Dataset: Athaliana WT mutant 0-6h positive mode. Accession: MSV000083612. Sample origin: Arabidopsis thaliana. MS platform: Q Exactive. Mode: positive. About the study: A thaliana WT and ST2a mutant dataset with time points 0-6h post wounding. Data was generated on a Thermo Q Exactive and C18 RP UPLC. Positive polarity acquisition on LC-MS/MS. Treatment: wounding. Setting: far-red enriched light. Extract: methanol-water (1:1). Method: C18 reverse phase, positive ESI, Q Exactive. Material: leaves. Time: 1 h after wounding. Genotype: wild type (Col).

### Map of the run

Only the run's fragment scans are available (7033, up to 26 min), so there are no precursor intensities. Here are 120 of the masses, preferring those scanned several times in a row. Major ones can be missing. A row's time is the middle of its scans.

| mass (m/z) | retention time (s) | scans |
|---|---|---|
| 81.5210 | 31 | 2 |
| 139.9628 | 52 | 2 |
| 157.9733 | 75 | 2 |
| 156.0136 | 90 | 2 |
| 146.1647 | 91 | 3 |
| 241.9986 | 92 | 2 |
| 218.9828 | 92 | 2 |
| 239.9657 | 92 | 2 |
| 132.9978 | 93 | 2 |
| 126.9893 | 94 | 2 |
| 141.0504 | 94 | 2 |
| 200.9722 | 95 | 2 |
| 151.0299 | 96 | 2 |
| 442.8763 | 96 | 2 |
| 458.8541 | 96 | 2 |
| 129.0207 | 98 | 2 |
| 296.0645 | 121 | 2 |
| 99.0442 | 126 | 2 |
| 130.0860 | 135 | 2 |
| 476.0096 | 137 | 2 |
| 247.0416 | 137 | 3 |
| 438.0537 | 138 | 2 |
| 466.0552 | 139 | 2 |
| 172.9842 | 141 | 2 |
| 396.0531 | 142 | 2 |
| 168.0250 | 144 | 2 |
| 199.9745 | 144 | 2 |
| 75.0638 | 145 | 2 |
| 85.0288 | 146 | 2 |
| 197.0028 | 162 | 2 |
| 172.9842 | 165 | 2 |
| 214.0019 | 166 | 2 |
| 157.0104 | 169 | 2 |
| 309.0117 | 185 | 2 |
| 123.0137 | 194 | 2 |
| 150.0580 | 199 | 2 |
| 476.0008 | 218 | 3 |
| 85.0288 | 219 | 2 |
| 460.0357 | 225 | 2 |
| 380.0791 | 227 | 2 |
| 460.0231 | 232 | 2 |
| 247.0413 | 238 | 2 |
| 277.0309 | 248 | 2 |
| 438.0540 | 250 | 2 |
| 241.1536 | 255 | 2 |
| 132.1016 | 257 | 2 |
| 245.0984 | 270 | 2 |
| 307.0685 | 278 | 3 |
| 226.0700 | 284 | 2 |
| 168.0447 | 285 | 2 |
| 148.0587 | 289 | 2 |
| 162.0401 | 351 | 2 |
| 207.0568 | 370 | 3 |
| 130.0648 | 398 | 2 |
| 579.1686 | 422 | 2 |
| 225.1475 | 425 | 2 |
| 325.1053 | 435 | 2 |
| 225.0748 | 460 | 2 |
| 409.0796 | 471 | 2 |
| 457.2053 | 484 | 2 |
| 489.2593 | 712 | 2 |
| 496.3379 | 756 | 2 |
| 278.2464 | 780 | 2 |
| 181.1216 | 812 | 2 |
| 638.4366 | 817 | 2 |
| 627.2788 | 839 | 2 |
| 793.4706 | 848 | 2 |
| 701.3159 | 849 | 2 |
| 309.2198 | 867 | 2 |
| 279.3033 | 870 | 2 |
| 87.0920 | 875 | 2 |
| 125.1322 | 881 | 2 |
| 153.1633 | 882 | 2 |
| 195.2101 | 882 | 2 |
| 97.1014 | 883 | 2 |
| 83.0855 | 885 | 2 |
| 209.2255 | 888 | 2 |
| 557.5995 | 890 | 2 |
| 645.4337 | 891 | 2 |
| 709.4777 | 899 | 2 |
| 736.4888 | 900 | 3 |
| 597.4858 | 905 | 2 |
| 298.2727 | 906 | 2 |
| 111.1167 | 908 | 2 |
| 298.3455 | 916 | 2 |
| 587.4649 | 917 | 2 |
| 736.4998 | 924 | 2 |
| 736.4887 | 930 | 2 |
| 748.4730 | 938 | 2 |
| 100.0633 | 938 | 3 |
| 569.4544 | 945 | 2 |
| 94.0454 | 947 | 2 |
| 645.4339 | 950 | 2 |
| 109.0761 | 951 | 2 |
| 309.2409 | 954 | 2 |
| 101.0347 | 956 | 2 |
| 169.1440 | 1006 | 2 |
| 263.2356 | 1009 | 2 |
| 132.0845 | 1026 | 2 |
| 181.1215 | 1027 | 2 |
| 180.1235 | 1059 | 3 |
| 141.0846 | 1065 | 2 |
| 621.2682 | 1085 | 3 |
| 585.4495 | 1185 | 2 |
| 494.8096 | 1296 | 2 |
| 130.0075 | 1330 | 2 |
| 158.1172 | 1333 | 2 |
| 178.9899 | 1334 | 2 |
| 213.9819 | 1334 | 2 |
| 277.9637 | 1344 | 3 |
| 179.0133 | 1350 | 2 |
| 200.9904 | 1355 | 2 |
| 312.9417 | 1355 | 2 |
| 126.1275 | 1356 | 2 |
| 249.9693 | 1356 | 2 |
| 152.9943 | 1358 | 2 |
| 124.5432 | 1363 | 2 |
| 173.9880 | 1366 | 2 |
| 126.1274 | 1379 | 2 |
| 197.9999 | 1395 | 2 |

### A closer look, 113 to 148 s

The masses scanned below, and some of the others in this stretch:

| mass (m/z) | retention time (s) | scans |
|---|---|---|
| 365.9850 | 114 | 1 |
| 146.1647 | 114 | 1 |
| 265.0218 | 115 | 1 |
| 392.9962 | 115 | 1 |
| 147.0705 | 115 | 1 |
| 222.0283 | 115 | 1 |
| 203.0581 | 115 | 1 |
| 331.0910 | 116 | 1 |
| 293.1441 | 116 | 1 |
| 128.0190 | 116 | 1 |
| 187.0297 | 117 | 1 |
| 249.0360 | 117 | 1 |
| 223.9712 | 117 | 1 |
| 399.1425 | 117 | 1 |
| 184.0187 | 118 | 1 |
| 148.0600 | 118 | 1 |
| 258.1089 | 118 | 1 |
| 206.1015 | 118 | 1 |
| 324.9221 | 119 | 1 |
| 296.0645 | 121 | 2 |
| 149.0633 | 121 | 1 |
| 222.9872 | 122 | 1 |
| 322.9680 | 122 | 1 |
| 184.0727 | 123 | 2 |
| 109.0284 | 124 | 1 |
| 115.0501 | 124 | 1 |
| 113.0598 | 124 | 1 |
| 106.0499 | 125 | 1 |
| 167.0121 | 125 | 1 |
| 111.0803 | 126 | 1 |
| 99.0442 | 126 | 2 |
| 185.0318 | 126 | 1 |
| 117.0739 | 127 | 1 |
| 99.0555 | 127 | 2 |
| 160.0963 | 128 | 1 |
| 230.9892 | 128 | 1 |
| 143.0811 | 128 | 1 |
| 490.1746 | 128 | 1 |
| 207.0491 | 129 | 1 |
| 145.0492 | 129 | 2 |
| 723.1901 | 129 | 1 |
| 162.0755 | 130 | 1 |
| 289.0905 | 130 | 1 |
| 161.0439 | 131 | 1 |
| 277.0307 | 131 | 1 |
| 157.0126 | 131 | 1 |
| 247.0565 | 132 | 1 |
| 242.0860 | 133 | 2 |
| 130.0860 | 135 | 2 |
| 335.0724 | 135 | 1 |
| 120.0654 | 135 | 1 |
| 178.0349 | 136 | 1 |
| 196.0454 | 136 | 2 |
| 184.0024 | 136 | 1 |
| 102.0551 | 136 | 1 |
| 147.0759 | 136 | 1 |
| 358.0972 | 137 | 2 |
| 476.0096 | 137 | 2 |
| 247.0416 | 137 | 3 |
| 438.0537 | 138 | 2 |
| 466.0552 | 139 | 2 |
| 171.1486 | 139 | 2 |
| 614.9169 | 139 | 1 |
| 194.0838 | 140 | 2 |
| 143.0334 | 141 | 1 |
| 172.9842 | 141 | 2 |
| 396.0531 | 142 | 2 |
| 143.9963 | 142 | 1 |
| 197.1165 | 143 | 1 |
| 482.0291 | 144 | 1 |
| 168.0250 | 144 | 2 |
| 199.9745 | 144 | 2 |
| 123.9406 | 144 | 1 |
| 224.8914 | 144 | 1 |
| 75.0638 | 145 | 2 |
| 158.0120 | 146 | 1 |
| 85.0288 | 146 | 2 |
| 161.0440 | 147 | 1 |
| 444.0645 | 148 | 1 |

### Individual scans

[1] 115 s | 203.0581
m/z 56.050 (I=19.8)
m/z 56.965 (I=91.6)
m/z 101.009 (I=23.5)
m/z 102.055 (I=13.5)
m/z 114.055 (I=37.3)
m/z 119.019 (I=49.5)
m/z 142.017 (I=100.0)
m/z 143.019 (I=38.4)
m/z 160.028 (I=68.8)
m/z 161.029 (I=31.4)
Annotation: By mass alone: 114.055 C5H8NO2+, 102.055 C4H8NO2+, 56.050 C3H6N+. Formula: undetermined. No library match.

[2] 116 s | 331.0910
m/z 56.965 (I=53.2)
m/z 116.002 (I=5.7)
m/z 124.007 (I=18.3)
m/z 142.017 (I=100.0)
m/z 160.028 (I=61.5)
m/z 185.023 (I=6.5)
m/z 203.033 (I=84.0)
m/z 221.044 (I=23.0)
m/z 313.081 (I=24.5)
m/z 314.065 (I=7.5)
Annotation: Likely calcium adduct ion: CaC10H19N4O6+. (p = 0.59)

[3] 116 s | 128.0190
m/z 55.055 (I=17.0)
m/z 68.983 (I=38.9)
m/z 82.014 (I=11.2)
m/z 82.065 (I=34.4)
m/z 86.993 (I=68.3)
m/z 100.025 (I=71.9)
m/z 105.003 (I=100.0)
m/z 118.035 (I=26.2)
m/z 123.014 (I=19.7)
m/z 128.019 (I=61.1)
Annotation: Likely magnesium adduct ion: MgC3H6NO3+. (p = 0.87)

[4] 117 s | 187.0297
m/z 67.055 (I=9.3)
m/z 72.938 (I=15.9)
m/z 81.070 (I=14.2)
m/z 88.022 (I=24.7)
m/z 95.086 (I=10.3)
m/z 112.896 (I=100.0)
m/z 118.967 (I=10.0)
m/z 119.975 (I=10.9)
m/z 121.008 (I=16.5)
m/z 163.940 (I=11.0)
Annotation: Formula: undetermined. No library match.

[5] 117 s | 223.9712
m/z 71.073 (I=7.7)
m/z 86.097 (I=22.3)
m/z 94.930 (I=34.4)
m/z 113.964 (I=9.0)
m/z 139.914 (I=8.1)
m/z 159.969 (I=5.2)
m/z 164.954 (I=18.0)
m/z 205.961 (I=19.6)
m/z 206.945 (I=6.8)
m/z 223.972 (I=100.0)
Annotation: Likely inorganic or metal-containing ion. (p = 0.80)

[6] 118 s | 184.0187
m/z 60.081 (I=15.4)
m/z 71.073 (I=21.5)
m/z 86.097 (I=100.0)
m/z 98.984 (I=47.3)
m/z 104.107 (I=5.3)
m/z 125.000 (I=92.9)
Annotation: Ion formula probably C6H11KNOS+. Another ion of the same compound would help confirm this. Some main peaks are unassigned, so the spectrum may be mixed.

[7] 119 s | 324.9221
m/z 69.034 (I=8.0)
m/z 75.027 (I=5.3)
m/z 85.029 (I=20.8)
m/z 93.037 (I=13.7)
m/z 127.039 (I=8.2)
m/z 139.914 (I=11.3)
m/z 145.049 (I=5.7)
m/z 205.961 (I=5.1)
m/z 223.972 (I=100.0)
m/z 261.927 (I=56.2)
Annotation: Likely inorganic or metal-containing ion. (p = 0.80)

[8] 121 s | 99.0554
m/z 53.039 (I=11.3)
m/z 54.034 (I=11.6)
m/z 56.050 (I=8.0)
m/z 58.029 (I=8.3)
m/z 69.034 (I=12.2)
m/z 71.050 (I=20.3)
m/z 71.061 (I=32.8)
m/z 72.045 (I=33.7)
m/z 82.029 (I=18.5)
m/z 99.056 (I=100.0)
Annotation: C4H7N2O+; most likely C4H6N2O as [M+H]+. No structure assigned. (p = 0.83).
Candidates for C4H6N2O [M+H]+, with the chance of each: 4H-1,4-oxazin-3-amine, NC1=COC=CN1 (5%); 3-Amino-5-methylisoxazole, Cc1cc(N)no1 (5%); other (90%)
Peaks: 54.034 = C3H4N+; 56.050 = C3H6N+; 58.029 = C2H4NO+; 71.061 = C3H7N2+; 72.045 = C3H6NO+; 82.029 = C4H4NO+; 99.056 = C4H7N2O+ precursor

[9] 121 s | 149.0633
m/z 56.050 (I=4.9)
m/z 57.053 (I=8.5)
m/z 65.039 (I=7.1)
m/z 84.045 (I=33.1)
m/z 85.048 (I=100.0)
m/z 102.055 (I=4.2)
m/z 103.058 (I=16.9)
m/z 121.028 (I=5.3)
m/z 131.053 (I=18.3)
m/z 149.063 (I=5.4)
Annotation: The ion is C5H10NO4+. What was isolated is the M+1 isotope of that ion.

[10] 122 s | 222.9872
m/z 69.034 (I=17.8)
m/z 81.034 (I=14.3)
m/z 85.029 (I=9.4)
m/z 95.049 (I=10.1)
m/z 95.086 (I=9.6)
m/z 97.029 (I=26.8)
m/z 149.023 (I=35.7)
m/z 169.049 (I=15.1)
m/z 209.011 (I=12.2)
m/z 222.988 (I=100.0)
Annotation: Formula: undetermined. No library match.

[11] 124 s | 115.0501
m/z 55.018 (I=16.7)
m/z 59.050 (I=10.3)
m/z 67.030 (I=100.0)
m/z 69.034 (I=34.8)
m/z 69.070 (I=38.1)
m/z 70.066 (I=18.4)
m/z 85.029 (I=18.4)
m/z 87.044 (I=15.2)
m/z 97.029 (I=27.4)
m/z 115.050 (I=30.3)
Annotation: C4H7N2O2+; most likely C4H6N2O2 as [M+H]+. No structure assigned.

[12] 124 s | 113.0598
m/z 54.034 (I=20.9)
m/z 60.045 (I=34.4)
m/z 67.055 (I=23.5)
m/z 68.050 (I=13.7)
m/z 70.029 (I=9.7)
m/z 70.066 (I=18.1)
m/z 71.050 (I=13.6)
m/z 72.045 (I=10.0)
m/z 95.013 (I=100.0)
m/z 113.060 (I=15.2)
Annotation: Losses from the precursor: C2H2O to 71.050, CH2O2 to 67.055. By mass alone: 72.045 C3H6NO+, 71.050 C4H7O+, 70.029 C3H4NO+, 68.050 C4H6N+, 67.055 C5H7+, 54.034 C3H4N+. Formula: undetermined. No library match.

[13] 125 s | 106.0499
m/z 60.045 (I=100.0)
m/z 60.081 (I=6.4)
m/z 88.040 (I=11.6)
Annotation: [M+H]+ of C3H7NO3, probably SERINE, NC(CO)C(=O)O. (p = 0.75). Likely class: Carboxylic acids and derivatives.
Candidates for C3H7NO3 [M+H]+, with the chance of each: SERINE, NC(CO)C(=O)O (75%); other (25%)
Peaks: 60.045 = C2H6NO+; 88.040 = C3H6NO2+

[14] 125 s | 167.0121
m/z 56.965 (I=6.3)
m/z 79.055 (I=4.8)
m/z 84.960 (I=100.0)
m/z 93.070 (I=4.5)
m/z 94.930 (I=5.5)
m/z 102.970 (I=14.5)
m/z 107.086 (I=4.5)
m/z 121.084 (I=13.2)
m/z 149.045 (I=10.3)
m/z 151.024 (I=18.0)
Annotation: Likely calcium adduct ion: CaC5H7N2O2+. (p = 0.59)

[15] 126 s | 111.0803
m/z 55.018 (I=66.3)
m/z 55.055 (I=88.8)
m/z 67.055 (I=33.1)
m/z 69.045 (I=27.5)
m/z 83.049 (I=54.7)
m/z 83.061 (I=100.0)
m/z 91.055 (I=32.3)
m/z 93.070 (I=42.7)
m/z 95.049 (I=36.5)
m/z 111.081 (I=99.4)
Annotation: Losses from the precursor: H2O to 93.070, C2H4 to 83.049, C4H8 to 55.018. By mass alone: 95.049 C6H7O+, 93.070 C7H9+, 83.061 C4H7N2+, 83.049 C5H7O+, 69.045 C3H5N2+, 67.055 C5H7+, 55.055 C4H7+, 55.018 C3H3O+. Formula: undetermined. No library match.

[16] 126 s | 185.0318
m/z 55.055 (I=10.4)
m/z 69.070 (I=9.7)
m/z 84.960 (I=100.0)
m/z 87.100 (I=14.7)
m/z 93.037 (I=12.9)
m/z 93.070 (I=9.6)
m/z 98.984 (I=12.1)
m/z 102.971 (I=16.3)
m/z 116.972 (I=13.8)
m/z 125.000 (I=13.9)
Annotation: Ion formula probably C5H10KN2O3+. Another ion of the same compound would help confirm this. Some main peaks are unassigned, so the spectrum may be mixed.

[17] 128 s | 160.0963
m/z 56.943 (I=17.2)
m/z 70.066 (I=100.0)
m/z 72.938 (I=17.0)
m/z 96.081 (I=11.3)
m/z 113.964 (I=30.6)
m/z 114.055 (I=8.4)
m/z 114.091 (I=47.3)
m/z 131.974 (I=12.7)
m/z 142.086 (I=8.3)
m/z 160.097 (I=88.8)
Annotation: C7H14NO3+; most likely C7H13NO3 as [M+H]+. No structure assigned. (p = 0.87).
Candidates for C7H13NO3 [M+H]+, with the chance of each: Medicanine, O=C(O)C1CCN1CCCO (40%); 1-(2-hydroxyethyl)pyrrolidine-2-carboxylic acid, O=C(O)C1CCCN1CCO (6%); 1-(1-hydroxyethyl)pyrrolidine-2-carboxylic acid, CC(O)N1CCCC1C(=O)O (5%); other (49%)
Peaks: 70.066 = C4H8N+; 96.081 = C6H10N+; 114.055 = C5H8NO2+; 114.091 = C6H12NO+; 142.086 = C7H12NO2+; 160.097 = C7H14NO3+ precursor

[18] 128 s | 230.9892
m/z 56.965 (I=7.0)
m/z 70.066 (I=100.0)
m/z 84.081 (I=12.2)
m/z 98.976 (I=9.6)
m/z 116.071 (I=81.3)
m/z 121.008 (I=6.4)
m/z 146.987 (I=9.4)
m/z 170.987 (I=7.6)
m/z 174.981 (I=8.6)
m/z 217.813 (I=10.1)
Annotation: Formula: undetermined. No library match.

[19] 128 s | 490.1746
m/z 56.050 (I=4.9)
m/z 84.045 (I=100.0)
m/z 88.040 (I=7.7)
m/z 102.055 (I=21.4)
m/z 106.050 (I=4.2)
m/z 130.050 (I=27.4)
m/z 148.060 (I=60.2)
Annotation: By mass alone: 130.050 C5H8NO3+, 102.055 C4H8NO2+, 88.040 C3H6NO2+, 84.045 C4H6NO+. Commonly read as 84.045 (glutamate or glutamine fragment), though other structures fit. Candidate ion formulas, none certain: C17H32NO15+ 0.87; C30H24N3O4+ 0.12. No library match.

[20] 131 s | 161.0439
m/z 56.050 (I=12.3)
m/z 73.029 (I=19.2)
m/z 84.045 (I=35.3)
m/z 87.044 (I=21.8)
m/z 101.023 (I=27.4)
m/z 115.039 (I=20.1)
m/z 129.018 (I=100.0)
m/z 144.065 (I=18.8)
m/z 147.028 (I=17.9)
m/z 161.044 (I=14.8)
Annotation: C6H9O5+; most likely C6H8O5 as [M+H]+. No structure assigned. (p = 0.83).
Candidates for C6H8O5 [M+H]+, with the chance of each: 2-hydroxy-3,4-dimethoxy-2H-furan-5-one, COC1=C(OC)C(O)OC1=O (8%); COC1=C(O)C(=O)OC1OC (in silico) (5%); other (87%)
Peaks: 73.029 = C3H5O2+; 87.044 = C4H7O2+; 101.023 = C4H5O3+; 115.039 = C5H7O3+; 129.018 = C5H5O4+; 147.028 = C5H7O5+; 161.044 = C6H9O5+ precursor

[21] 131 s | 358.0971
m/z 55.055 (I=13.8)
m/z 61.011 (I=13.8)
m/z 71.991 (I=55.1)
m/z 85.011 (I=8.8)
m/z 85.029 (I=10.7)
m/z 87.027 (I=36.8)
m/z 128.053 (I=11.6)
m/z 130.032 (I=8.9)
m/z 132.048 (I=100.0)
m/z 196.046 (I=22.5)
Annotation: Level 3: C12H23NO7S2 | [M+H]+ | CS(=O)CCCCC(=NO)SC1OC(CO)C(O)C(O)C1O or isomer.
Peaks: 61.011 = C2H5S+; 85.011 = C4H5S+; 87.027 = C4H7S+; 128.053 = C6H10NS+; 130.032 = C5H8NOS+; 132.048 = C5H10NOS+

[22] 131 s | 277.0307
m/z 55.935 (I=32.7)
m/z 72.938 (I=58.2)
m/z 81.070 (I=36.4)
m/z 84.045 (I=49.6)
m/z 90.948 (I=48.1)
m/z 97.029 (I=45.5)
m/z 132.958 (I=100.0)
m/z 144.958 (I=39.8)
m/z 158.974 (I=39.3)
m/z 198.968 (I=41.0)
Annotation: By mass alone: 97.029 C5H5O2+. Formula: undetermined. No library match.

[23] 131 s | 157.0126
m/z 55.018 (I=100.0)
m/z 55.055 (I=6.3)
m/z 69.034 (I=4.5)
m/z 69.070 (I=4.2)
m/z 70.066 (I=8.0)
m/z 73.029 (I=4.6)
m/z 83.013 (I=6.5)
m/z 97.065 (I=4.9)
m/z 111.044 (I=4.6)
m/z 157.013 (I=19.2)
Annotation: The ion is C6H5O5+. Possibly formed in the source. (p = 0.98).
Peaks: 55.018 = C3H3O+; 69.034 = C4H5O+; 73.029 = C3H5O2+; 83.013 = C4H3O2+; 157.013 = C6H5O5+ precursor

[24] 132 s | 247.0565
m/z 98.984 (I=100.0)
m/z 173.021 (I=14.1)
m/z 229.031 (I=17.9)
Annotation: C6H16O8P+; most likely C6H15O8P as [M+H]+. No structure assigned. (p = 0.98).
Candidates for C6H15O8P [M+H]+, with the chance of each: glycero-3-phospho-(1'-glycerol), O=P(O)(OCC(O)CO)OCC(O)CO (60%); O=P(O)(OCC(O)CO)OC(CO)CO (4%); other (36%)
Peaks: 98.984 = H4O4P+; 173.021 = C3H10O6P+

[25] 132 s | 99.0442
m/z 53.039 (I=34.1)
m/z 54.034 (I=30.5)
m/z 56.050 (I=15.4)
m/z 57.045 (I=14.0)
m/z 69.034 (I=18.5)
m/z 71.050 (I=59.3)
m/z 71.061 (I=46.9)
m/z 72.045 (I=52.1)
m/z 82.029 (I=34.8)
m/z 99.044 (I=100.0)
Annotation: C5H7O2+; most likely C5H6O2 as [M+H]+. No structure assigned.

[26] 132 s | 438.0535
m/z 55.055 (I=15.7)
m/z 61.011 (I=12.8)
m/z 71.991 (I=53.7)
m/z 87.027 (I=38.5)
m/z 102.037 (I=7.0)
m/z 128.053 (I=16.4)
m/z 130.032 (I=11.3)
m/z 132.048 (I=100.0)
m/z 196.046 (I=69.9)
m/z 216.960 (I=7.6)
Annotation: [M+H]+, C12H23NO10S3, S(C(CCCCS(C)=O)=NOS(=O)(=O)O)C1OC(CO)C(O)C(O)C1O, Glucoraphanin [level 2].
Peaks: 55.055 = C4H7+; 61.011 = C2H5S+; 71.991 = C2H2NS+; 87.027 = C4H7S+; 102.037 = C4H8NS+; 128.053 = C6H10NS+; 130.032 = C5H8NOS+; 132.048 = C5H10NOS+

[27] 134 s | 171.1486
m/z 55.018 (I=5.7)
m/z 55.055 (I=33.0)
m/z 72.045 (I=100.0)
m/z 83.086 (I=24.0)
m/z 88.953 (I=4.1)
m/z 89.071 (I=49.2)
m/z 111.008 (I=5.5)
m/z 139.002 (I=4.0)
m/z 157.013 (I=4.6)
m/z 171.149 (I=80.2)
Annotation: C9H19N2O+; most likely C9H18N2O as [M+H]+. No structure assigned. (p = 0.85).
Candidates for C9H18N2O [M+H]+, with the chance of each: 3-Cyclohexyl-1,1-dimethylurea, CN(C)C(=O)NC1CCCCC1 (36%); other (64%)
Peaks: 55.018 = C3H3O+; 55.055 = C4H7+; 72.045 = C3H6NO+; 83.086 = C6H11+; 89.071 = C3H9N2O+; 171.149 = C9H19N2O+ precursor

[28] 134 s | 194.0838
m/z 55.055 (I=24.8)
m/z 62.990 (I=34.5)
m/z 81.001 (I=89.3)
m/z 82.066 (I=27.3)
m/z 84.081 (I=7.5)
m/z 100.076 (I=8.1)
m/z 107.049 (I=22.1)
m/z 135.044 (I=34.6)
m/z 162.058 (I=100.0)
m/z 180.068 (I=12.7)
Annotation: C7H16NO3S+; most likely C7H15NO3S as [M+H]+. No structure assigned. (p = 0.84).
Peaks: 55.055 = C4H7+; 62.990 = CH3OS+; 81.001 = CH5O2S+; 82.066 = C5H8N+; 84.081 = C5H10N+; 100.076 = C5H10NO+; 107.049 = C7H7O+; 162.058 = C6H12NO2S+; 180.068 = C6H14NO3S+

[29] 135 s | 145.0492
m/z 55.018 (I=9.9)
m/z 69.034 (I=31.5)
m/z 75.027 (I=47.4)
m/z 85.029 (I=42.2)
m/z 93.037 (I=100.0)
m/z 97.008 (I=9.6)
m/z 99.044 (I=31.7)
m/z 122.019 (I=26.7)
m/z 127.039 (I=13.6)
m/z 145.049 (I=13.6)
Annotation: The ion is C6H9O4+. Some main peaks are unassigned, so the spectrum may be mixed.

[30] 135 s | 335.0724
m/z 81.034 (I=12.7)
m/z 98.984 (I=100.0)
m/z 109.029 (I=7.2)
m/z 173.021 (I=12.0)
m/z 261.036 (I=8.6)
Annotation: C9H20O11P+; most likely C9H19O11P as [M+H]+. No structure assigned. (p = 0.99). Likely class: Glycerophospholipids.
Candidates for C9H19O11P [M+H]+, with the chance of each: Glycerylphosphoinositol, O=P(O)(OCC(O)CO)OC1C(O)C(O)C(O)C(O)C1O (32%); O=P(O)(OCC(O)CO)OC1OC(CO)C(O)C(O)C1O (4%); O=P(O)(OC(CO)CO)OC1C(O)C(O)C(O)C(O)C1O (in silico) (3%); other (61%)
Peaks: 81.034 = C5H5O+; 98.984 = H4O4P+; 109.029 = C6H5O2+; 173.021 = C3H10O6P+

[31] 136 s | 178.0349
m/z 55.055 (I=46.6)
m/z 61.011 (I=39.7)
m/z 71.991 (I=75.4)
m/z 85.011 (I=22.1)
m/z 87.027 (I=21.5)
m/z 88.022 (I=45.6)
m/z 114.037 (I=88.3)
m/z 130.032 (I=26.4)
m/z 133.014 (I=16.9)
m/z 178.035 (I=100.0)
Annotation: Tentatively sulforaphane, C[S+]([O-])CCCCN=C=S or a related isomer (C6H11NOS2, [M+H]+). (p = 0.52).
Candidates for C6H11NOS2 [M+H]+, with the chance of each: sulforaphane, C[S+]([O-])CCCCN=C=S (48%); other (52%)
Peaks: 55.055 = C4H7+; 61.011 = C2H5S+; 71.991 = C2H2NS+; 85.011 = C4H5S+; 87.027 = C4H7S+; 88.022 = C3H6NS+; 114.037 = C5H8NS+; 130.032 = C5H8NOS+; 133.014 = C5H9S2+; 178.035 = C6H12NOS2+ precursor

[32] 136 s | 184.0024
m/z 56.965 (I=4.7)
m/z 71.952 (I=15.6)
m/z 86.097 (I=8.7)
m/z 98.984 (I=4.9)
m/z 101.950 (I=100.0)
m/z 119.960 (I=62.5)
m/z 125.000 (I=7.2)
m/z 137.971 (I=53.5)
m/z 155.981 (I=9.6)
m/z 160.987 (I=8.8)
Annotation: Likely inorganic or metal-containing ion. (p = 0.80)

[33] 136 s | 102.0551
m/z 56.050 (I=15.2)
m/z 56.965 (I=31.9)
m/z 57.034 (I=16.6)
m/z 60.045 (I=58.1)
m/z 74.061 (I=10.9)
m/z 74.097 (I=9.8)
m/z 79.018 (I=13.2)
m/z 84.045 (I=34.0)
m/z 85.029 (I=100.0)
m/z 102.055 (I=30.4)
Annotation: The ion is C4H8NO2+. (p = 0.92).
Peaks: 56.050 = C3H6N+; 57.034 = C3H5O+; 60.045 = C2H6NO+; 74.061 = C3H8NO+; 84.045 = C4H6NO+; 85.029 = C4H5O2+; 102.055 = C4H8NO2+ precursor

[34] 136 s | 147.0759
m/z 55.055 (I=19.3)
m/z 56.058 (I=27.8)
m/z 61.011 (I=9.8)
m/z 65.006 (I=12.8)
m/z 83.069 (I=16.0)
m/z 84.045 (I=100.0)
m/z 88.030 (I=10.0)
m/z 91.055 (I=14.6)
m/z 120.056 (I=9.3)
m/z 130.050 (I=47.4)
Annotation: Tentatively Glutamine, NC(=O)CCC(N)C(=O)O (C5H10N2O3, [M+H]+). (p = 0.51). Likely class: Carboxylic acids and derivatives.
Candidates for C5H10N2O3 [M+H]+, with the chance of each: Glutamine, NC(=O)CCC(N)C(=O)O (51%); other (49%)
Peaks: 55.055 = C4H7+; 84.045 = C4H6NO+; 130.050 = C5H8NO3+

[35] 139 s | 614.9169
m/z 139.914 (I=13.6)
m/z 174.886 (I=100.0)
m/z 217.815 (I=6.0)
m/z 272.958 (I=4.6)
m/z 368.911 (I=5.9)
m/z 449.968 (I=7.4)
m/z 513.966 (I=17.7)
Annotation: Likely inorganic or metal-containing ion. (p = 0.80)

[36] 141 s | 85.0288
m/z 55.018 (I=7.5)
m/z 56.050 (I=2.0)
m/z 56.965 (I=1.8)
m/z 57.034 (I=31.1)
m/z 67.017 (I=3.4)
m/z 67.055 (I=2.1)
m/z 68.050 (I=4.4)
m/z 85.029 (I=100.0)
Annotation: C4H5O2+; most likely C4H4O2 as [M+H]+. No structure assigned. (p = 0.85).
Candidates for C4H4O2 [M+H]+, with the chance of each: 2(5H)-Furanone, O=C1C=CCO1 (19%); other (81%)
Peaks: 55.018 = C3H3O+; 57.034 = C3H5O+; 67.017 = C4H3O+; 85.029 = C4H5O2+ precursor

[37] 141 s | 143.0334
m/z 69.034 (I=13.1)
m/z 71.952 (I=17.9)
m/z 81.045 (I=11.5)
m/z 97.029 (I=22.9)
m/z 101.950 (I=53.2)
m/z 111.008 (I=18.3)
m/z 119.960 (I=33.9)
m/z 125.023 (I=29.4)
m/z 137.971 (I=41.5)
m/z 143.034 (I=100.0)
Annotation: The ion is C6H7O4+. Another ion of the same compound would help confirm this.

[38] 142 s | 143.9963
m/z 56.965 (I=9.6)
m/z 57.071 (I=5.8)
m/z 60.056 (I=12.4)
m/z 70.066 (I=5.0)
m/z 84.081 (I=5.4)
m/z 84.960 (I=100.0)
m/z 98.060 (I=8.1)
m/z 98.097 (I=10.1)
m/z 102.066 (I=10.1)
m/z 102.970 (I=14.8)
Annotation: Likely inorganic or metal-containing ion. (p = 0.80)

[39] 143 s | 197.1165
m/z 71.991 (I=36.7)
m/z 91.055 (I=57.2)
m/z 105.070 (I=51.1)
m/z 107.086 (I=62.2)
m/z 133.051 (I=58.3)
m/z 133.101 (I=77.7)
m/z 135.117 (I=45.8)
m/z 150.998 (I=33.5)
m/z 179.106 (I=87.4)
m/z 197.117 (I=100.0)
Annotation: C11H17O3+; most likely C11H16O3 as [M+H]+. No structure assigned. (p = 0.73).
Candidates for C11H16O3 [M+H]+, with the chance of each: Loliolide, CC1(C)CC(O)CC2(C)OC(=O)C=C12 (17%); 8-ethyl-8-hydroxy-4-oxatricyclo[5.2.1.02,6]decan-3-one, CCC1(O)CC2CC1C1COC(=O)C21 (7%); 8-ethyl-9-hydroxy-4-oxatricyclo[5.2.1.02,6]decan-3-one, CCC1C(O)C2CC1C1COC(=O)C21 (5%); 9-ethyl-9-hydroxy-4-oxatricyclo[5.2.1.02,6]decan-3-one, CCC1(O)CC2CC1C1C(=O)OCC21 (5%); 9-ethyl-8-hydroxy-4-oxatricyclo[5.2.1.02,6]decan-3-one, CCC1C(O)C2CC1C1C(=O)OCC21 (4%); other (62%)
Peaks: 91.055 = C7H7+; 105.070 = C8H9+; 107.086 = C8H11+; 133.101 = C10H13+; 135.117 = C10H15+; 179.106 = C11H15O2+; 197.117 = C11H17O3+ precursor

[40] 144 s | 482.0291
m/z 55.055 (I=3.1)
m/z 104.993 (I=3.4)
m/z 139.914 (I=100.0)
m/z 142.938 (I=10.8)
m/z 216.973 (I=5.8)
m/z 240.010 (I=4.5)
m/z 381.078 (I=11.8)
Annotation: Likely inorganic or metal-containing ion. (p = 0.80)

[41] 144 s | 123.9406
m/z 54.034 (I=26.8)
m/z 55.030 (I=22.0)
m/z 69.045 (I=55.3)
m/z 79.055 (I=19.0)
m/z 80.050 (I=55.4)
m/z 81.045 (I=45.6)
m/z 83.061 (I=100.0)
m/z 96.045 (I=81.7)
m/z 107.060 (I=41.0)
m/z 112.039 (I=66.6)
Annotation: Formula: undetermined. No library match.

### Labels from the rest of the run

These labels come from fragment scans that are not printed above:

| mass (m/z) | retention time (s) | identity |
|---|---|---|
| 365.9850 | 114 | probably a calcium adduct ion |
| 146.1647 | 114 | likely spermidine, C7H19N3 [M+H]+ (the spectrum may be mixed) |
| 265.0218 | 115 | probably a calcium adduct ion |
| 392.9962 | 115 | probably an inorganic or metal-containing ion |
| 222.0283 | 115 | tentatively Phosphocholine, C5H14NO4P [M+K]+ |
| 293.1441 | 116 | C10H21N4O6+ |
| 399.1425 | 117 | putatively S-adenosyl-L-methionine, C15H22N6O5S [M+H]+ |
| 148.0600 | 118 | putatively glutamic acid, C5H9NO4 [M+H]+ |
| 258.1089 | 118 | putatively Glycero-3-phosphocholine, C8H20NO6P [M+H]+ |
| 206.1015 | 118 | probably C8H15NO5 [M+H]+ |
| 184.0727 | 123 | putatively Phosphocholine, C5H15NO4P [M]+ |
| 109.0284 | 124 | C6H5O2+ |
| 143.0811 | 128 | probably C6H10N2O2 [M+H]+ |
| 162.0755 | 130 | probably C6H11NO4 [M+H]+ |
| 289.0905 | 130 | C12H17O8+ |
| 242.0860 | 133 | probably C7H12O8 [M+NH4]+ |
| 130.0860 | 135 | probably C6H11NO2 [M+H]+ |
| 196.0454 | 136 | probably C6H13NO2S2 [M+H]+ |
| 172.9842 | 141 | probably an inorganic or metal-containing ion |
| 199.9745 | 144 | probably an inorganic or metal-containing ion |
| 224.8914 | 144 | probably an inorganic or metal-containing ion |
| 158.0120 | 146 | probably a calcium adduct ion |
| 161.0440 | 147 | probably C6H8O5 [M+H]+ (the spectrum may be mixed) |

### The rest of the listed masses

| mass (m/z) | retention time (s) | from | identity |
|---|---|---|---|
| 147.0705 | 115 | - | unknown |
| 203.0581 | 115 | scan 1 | unknown |
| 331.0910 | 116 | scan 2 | probably a calcium adduct ion |
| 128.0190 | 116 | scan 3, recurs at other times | probably a magnesium adduct ion (perhaps background, or a peak's tail) |
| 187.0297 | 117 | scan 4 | unknown |
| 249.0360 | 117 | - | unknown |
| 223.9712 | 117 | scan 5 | probably an inorganic or metal-containing ion |
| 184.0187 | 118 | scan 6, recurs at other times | tentatively C6H11KNOS+ (the spectrum may be mixed) (perhaps background, or a peak's tail) |
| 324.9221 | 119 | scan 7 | probably an inorganic or metal-containing ion |
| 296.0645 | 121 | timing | probably [M+K]+ of the molecule that gives 258.1089 (putatively Glycero-3-phosphocholine) |
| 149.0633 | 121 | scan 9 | perhaps an isotope peak of C5H10NO4+ |
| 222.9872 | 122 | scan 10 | unknown |
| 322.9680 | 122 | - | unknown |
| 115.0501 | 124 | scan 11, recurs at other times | probably C4H6N2O2 [M+H]+ (perhaps background, or a peak's tail) |
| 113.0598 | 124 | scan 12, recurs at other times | unknown (perhaps background, or a peak's tail) |
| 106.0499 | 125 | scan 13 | likely SERINE, C3H7NO3 [M+H]+ |
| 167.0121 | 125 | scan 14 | probably a calcium adduct ion |
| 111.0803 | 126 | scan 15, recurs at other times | unknown (perhaps background, or a peak's tail) |
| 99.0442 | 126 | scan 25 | probably C5H6O2 [M+H]+ |
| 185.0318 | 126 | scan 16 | tentatively C5H10KN2O3+ (the spectrum may be mixed) |
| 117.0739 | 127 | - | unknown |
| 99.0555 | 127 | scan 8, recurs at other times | probably C4H6N2O [M+H]+ (perhaps background, or a peak's tail) |
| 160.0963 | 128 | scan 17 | probably C7H13NO3 [M+H]+ |
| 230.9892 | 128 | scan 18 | unknown |
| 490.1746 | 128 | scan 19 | unknown |
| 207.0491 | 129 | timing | probably [M+H-H2O]+ of the molecule that gives 242.0860 (C7H12O8) |
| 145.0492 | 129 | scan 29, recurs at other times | probably C6H9O4+ (the spectrum may be mixed) (perhaps background, or a peak's tail) |
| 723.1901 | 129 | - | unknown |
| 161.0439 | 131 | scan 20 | probably C6H8O5 [M+H]+ |
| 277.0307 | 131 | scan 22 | unknown |
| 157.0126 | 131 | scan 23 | probably C6H5O5+ |
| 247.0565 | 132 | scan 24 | probably C6H15O8P [M+H]+ |
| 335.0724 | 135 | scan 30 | probably C9H19O11P [M+H]+ |
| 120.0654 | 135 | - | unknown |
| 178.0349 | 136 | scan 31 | tentatively sulforaphane or an isomer, C6H11NOS2 [M+H]+ |
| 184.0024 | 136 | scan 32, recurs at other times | probably an inorganic or metal-containing ion (perhaps background, or a peak's tail) |
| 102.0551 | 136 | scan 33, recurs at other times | C4H8NO2+ (perhaps background, or a peak's tail) |
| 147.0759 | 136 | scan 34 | tentatively Glutamine, C5H10N2O3 [M+H]+ |
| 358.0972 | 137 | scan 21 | tentatively CS(=O)CCCCC(=NO)SC1OC(CO)C(O)C(O)C1O or an isomer, C12H23NO7S2 [M+H]+ |
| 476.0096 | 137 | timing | probably [M+K]+ of the molecule that gives 438.0537 (putatively Glucoraphanin) |
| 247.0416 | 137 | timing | probably [M+Na]+ of the molecule that gives 242.0860 (C7H12O8) |
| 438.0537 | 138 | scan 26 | putatively Glucoraphanin, C12H23NO10S3 [M+H]+ |
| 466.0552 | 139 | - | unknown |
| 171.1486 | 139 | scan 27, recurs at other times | probably C9H18N2O [M+H]+ (perhaps background, or a peak's tail) |
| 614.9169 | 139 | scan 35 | probably an inorganic or metal-containing ion |
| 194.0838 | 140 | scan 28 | probably C7H15NO3S [M+H]+ |
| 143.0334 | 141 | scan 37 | probably C6H7O4+ |
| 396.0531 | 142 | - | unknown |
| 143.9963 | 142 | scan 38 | probably an inorganic or metal-containing ion |
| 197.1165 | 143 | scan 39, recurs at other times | probably C11H16O3 [M+H]+ (perhaps background, or a peak's tail) |
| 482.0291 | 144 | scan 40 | probably an inorganic or metal-containing ion |
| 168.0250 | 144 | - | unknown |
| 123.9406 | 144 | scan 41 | unknown |
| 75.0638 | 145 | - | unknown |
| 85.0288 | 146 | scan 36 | probably C4H4O2 [M+H]+ |
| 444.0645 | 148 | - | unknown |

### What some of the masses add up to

- At 118 s, 2 masses probably come from one molecule, putatively Glycero-3-phosphocholine (C8H20NO6P): 258.1089 [M+H]+ and 296.0645 [M+K]+.
- At 133 s, 3 masses probably come from one molecule, C7H12O8: 242.0860 [M+NH4]+, 247.0416 [M+Na]+ and 207.0491 [M+H-H2O]+.
- At 138 s, 2 masses probably come from one molecule, putatively Glucoraphanin (C12H23NO10S3): 438.0537 [M+H]+ and 476.0096 [M+K]+.